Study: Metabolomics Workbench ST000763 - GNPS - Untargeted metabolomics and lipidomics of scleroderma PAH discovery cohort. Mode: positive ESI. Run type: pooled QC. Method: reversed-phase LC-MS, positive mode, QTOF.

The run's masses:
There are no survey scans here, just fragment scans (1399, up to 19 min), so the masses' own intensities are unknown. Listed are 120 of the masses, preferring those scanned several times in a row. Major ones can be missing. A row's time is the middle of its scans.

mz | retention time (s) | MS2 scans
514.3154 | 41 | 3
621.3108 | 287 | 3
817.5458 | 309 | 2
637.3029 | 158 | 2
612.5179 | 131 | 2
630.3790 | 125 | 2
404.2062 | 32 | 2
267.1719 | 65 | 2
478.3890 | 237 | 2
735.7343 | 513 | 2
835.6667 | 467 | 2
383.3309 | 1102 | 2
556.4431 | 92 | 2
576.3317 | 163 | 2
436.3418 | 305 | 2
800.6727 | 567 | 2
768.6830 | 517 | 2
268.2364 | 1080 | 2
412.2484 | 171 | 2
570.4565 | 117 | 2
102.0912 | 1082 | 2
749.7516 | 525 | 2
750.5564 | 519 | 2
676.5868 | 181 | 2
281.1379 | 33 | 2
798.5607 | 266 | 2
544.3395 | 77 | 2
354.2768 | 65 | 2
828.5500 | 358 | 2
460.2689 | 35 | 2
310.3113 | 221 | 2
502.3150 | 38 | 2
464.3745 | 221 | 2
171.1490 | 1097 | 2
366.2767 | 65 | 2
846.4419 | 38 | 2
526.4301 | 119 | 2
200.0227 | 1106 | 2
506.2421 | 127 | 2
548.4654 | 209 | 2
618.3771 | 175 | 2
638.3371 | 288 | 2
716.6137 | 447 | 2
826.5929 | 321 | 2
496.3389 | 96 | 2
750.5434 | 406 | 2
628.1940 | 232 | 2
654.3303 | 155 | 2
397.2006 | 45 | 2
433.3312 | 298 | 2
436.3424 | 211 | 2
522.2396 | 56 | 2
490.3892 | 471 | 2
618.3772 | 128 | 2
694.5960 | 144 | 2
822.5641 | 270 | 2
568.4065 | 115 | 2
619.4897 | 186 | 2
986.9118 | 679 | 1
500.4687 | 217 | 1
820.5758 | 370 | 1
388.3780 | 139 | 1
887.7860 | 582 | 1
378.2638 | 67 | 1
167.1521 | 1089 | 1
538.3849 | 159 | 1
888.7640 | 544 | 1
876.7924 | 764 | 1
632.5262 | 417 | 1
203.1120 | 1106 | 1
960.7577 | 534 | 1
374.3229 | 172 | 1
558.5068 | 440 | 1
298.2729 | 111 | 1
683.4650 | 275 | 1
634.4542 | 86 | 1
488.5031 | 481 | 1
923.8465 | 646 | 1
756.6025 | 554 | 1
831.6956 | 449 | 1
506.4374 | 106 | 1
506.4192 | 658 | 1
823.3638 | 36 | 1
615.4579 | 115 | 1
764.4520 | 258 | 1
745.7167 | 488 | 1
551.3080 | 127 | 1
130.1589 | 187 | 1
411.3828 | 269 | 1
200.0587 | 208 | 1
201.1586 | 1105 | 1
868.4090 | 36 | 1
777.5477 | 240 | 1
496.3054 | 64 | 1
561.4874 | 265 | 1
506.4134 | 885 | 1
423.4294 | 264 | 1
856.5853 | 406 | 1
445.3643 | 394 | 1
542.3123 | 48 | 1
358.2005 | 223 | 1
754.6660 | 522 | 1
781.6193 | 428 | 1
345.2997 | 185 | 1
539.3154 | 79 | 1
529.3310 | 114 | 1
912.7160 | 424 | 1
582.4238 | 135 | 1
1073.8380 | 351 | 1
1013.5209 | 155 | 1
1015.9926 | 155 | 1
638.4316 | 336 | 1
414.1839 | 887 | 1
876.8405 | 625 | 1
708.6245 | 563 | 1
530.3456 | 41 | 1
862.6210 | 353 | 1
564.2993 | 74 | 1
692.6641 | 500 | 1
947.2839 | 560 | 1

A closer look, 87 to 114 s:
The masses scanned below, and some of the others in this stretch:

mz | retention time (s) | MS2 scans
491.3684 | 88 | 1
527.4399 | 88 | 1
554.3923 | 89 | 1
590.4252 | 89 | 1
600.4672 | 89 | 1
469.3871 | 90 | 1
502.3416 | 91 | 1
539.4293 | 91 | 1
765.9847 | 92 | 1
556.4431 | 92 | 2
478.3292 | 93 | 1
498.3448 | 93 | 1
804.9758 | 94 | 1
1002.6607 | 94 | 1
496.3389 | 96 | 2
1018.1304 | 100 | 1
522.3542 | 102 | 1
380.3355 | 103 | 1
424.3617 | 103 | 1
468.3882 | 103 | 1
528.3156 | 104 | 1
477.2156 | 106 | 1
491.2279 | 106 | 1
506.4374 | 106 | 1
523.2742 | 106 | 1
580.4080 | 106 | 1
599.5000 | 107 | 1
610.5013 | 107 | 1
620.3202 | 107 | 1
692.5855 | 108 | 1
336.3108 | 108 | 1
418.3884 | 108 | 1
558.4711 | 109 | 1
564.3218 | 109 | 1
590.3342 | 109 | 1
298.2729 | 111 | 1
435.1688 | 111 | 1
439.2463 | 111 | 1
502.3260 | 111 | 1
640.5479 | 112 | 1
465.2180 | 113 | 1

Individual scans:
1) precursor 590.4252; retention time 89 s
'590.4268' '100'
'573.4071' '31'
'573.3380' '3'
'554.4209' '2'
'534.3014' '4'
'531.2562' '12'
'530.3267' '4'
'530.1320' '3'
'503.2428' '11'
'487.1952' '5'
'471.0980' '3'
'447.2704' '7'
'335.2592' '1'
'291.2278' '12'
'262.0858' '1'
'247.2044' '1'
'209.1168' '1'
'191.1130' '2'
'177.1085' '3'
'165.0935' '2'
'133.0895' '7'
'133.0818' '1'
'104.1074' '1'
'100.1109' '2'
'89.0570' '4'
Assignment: Tentative composition C31H60NO9+. A better scan would help confirm this.

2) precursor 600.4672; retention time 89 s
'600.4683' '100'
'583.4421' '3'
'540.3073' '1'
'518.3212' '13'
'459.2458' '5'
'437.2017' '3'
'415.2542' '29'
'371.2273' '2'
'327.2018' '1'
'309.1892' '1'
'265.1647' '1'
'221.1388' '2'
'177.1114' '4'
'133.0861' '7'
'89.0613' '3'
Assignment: [M+NH4]+ of C30H62O10; a weak lead is Polidocanol, CCCCCCCCCCCCOCCOCCOCCOCCOCCOCCOCCOCCOCCO or something close to it. Estimated probability 0.66.
Peaks: 133.0861 C6H13O3+; 221.1388 C10H21O5+; 327.2018 C14H31O8+; 371.2273 C16H35O9+; 415.2542 C18H39O10+; 583.4421 C30H63O10+ loss of NH3; 600.4683 C30H66NO10+ precursor

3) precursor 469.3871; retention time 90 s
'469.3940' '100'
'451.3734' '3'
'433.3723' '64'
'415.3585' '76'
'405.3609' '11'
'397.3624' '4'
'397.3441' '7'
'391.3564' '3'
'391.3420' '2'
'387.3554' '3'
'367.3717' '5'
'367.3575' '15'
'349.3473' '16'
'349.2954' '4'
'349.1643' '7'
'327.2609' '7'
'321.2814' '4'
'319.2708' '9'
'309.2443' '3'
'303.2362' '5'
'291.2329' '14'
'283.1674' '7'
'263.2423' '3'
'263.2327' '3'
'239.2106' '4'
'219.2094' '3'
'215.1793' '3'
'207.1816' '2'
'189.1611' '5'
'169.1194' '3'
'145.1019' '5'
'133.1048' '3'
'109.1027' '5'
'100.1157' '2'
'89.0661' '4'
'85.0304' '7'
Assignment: Likely formula C28H52O5 ([M+H]+, ion C28H53O5+). Estimated probability 0.83.
Peaks: 109.1027 C8H13+; 145.1019 C11H13+; 215.1793 C16H23+; 321.2814 C21H37O2+; 349.2954 C19H41O5+; 349.3473 C24H45O+; 367.3575 C24H47O2+; 391.3564 C26H47O2+ loss of C2H6O3; 405.3609 C23H49O5+ loss of C5H4; 415.3585 C28H47O2+ loss of 3 H2O; 433.3723 C28H49O3+ loss of 2 H2O; 469.3940 C28H53O5+ precursor

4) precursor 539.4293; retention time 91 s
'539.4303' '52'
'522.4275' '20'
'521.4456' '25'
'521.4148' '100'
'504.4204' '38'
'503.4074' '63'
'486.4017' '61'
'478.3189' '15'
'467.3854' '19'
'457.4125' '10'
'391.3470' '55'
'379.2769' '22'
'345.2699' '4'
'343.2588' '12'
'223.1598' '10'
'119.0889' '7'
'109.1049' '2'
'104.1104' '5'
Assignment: Tentative composition C32H59O6+. A better scan would help confirm this.

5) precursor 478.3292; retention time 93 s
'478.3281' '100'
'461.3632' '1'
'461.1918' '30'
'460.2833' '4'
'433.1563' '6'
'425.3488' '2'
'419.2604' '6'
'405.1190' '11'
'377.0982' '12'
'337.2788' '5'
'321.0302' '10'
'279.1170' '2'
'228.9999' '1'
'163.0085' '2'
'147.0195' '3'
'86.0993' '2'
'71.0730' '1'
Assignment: The ion is C24H49NO6P+. Another ion of the same compound would help confirm this.

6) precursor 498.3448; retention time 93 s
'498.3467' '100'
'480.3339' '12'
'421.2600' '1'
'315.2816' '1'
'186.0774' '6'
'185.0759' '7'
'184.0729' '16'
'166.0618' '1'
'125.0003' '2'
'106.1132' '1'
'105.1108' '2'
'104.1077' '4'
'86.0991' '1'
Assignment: Tentative composition C24H51NO7P+. The selected precursor is its M+2 isotope peak. Estimated probability 0.79.

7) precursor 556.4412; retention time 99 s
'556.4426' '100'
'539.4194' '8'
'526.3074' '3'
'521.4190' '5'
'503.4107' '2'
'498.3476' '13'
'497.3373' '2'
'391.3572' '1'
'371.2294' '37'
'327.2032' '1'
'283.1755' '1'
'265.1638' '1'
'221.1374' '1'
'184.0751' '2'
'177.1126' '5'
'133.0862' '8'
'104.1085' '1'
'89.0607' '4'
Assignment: [M+NH4]+ of C28H58O9; a weak lead is Octaethylene glycol monododecyl ether, CCCCCCCCCCCCOCCOCCOCCOCCOCCOCCOCCOCCO or something close to it. Estimated probability 0.60. Class: Organooxygen compounds.
Peaks: 89.0607 C4H9O2+; 133.0862 C6H13O3+; 177.1126 C8H17O4+; 327.2032 C14H31O8+; 371.2294 C16H35O9+; 539.4194 C28H59O9+ loss of NH3; 556.4426 C28H62NO9+ precursor

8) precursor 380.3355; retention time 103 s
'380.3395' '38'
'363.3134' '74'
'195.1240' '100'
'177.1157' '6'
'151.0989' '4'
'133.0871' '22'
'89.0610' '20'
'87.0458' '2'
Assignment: Likely 3,6,9,12-Tetraoxatetracosan-1-ol, CCCCCCCCCCCCOCCOCCOCCOCCO or a close isomer (C20H42O5, [M+NH4]+). Estimated probability 0.79.
Peaks: 195.1240 C8H19O5+; 363.3134 C20H43O5+ loss of NH3; 380.3395 C20H46NO5+ precursor

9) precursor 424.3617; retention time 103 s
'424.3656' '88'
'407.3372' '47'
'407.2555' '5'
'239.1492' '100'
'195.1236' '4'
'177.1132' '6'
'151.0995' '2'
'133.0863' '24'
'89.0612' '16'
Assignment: Likely Laureth-5, CCCCCCCCCCCCOCCOCCOCCOCCOCCO or a close isomer (C22H46O6, [M+NH4]+). Estimated probability 0.78. Class: Organooxygen compounds.
Peaks: 195.1236 C8H19O5+; 239.1492 C10H23O6+; 407.3372 C22H47O6+ loss of NH3; 424.3656 C22H50NO6+ precursor

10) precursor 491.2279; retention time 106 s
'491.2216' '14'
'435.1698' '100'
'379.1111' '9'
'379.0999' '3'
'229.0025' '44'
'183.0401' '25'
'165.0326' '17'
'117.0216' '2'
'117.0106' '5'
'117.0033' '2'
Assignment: Tentative composition C23H41O7P2+. Estimated probability 0.59.
Peaks: 165.0326 C5H10O4P+; 229.0025 C5H11O6P2+; 435.1698 C19H33O7P2+ loss of C4H8

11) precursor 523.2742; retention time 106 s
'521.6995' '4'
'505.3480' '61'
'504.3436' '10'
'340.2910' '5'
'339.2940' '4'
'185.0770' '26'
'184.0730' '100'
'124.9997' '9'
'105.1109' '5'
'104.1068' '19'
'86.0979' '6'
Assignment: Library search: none. No formula scored well. Small ions: 104.1068 C5H14NO+, 86.0979 C5H12N+.

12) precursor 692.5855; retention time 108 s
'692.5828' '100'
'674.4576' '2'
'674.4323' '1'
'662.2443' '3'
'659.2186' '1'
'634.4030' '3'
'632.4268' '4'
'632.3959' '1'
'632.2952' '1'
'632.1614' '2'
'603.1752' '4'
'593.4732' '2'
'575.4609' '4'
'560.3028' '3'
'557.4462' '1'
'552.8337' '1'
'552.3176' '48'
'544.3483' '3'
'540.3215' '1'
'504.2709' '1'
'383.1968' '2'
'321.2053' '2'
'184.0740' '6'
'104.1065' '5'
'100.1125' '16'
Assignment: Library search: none. No formula scored well. Small ions: 104.1065 C5H14NO+, 100.1125 C6H14N+.

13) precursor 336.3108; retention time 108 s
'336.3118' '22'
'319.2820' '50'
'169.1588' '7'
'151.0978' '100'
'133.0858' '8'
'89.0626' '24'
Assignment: Likely Triethylene Glycol Monododecyl Ether, CCCCCCCCCCCCOCCOCCOCCO or a close isomer (C18H38O4, [M+NH4]+). Estimated probability 0.80. Class: Organooxygen compounds.
Peaks: 151.0978 C6H15O4+; 169.1588 C11H21O+; 336.3118 C18H42NO4+ precursor

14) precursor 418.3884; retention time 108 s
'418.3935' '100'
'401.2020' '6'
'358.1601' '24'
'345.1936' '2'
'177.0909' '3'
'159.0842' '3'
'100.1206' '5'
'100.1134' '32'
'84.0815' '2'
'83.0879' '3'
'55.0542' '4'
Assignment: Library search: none. No formula scored well. Small ions: 100.1134 C6H14N+, 84.0815 C5H10N+, 55.0542 C4H7+.

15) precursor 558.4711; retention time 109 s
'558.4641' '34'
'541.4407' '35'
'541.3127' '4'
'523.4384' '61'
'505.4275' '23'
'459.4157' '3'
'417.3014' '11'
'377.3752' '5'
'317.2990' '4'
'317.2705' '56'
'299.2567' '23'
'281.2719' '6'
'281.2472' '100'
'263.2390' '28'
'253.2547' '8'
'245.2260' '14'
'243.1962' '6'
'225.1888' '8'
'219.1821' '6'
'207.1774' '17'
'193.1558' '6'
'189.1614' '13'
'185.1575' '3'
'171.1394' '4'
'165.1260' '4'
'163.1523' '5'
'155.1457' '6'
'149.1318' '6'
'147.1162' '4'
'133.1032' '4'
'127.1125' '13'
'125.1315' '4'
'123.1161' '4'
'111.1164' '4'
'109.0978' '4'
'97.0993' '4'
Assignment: Tentative composition C32H64NO6+. Estimated probability 0.89.
Peaks: 127.1125 C8H15O+; 243.1962 C14H27O3+; 245.2260 C18H29+; 253.2547 C17H33O+; 263.2390 C18H31O+; 281.2472 C18H33O2+; 317.2705 C18H37O4+; 505.4275 C32H57O4+ loss of 2 H2O + NH3; 523.4384 C32H59O5+ loss of H2O + NH3

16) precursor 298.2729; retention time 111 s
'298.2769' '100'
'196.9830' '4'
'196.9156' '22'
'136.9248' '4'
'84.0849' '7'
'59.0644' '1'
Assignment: Tentative composition C18H36NO2+. A better scan would help confirm this.

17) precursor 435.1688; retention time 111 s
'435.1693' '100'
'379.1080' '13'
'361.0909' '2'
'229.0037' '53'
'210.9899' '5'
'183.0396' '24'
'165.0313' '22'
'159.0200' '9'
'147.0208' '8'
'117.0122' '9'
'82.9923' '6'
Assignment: Likely formula C19H32O7P2 ([M+H]+, ion C19H33O7P2+). Estimated probability 0.80.
Possible structures for C19H32O7P2 [M+H]+ (probability): 18% CC(C)(C)c1ccc(OP2OCC(CO)(COP(O)O)CO2)c(C(C)(C)C)c1 (in silico); 82% not listed
Peaks: 147.0208 C5H8O3P+; 165.0313 C5H10O4P+; 229.0037 C5H11O6P2+; 379.1080 C15H25O7P2+ loss of C4H8; 435.1693 C19H33O7P2+ precursor

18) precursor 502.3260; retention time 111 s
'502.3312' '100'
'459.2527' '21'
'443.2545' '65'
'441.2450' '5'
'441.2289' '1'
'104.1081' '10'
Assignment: Likely the lipid LPC O-16:1 (C24H50NO6P, [M+Na]+). Estimated probability 0.83.
Peaks: 104.1081 C5H14NO+; 443.2545 C21H41NaO6P+ loss of C3H9N; 502.3312 C24H50NNaO6P+ precursor

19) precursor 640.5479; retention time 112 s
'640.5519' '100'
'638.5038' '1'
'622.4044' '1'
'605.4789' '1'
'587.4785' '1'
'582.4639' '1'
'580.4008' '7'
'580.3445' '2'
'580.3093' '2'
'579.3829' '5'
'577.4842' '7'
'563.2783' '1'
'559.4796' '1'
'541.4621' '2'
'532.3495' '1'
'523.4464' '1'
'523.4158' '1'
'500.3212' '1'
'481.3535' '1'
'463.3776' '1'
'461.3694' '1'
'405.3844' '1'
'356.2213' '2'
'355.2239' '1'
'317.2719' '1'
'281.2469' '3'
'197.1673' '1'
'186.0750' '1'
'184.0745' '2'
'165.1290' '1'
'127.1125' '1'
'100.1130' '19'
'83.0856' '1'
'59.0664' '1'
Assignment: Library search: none. No formula scored well. Small ions: 165.1290 C11H17O+, 100.1130 C6H14N+, 83.0856 C6H11+.

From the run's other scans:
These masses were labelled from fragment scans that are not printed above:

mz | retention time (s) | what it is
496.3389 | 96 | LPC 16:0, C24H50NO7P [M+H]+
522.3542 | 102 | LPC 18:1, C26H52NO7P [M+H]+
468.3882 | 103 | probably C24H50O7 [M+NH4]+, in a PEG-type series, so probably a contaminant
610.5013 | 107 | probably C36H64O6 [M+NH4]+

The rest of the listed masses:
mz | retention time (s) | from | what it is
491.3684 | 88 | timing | probably [M+Na]+ of the molecule that gives 469.3871 (C28H52O5)
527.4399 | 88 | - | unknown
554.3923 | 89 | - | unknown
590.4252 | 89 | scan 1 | tentatively C31H60NO9+
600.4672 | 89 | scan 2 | tentatively Polidocanol or an isomer, C30H62O10 [M+NH4]+, usually a lab contaminant
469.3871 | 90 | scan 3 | probably C28H52O5 [M+H]+
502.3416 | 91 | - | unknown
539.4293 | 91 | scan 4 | tentatively C32H59O6+
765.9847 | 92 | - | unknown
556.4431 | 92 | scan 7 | tentatively Octaethylene glycol monododecyl ether or an isomer, C28H58O9 [M+NH4]+, usually a lab contaminant
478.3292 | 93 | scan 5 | probably C24H49NO6P+
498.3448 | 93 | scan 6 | perhaps an isotope peak of C24H51NO7P+
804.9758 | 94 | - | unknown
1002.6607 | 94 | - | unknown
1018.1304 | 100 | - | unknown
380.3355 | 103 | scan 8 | likely 3,6,9,12-Tetraoxatetracosan-1-ol or an isomer, C20H42O5 [M+NH4]+, usually a lab contaminant
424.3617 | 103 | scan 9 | likely Laureth-5 or an isomer, C22H46O6 [M+NH4]+, usually a lab contaminant
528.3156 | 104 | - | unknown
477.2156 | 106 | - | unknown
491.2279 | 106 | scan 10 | tentatively C23H41O7P2+
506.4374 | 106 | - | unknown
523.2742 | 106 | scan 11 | unknown
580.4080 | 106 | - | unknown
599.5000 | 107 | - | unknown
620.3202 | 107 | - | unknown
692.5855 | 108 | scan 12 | unknown
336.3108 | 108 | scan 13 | likely Triethylene Glycol Monododecyl Ether or an isomer, C18H38O4 [M+NH4]+, usually a lab contaminant
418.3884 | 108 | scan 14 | unknown
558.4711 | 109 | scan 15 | tentatively C32H64NO6+
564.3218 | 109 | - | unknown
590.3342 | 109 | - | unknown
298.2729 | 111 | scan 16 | tentatively C18H36NO2+
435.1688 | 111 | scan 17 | probably C19H32O7P2 [M+H]+
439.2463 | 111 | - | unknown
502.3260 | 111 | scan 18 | likely LPC O-16:1, C24H50NO6P [M+Na]+
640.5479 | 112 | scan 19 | unknown
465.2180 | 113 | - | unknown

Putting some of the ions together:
- At 90 s, 2 masses probably come from one molecule, C28H52O5: 469.3871 [M+H]+ and 491.3684 [M+Na]+.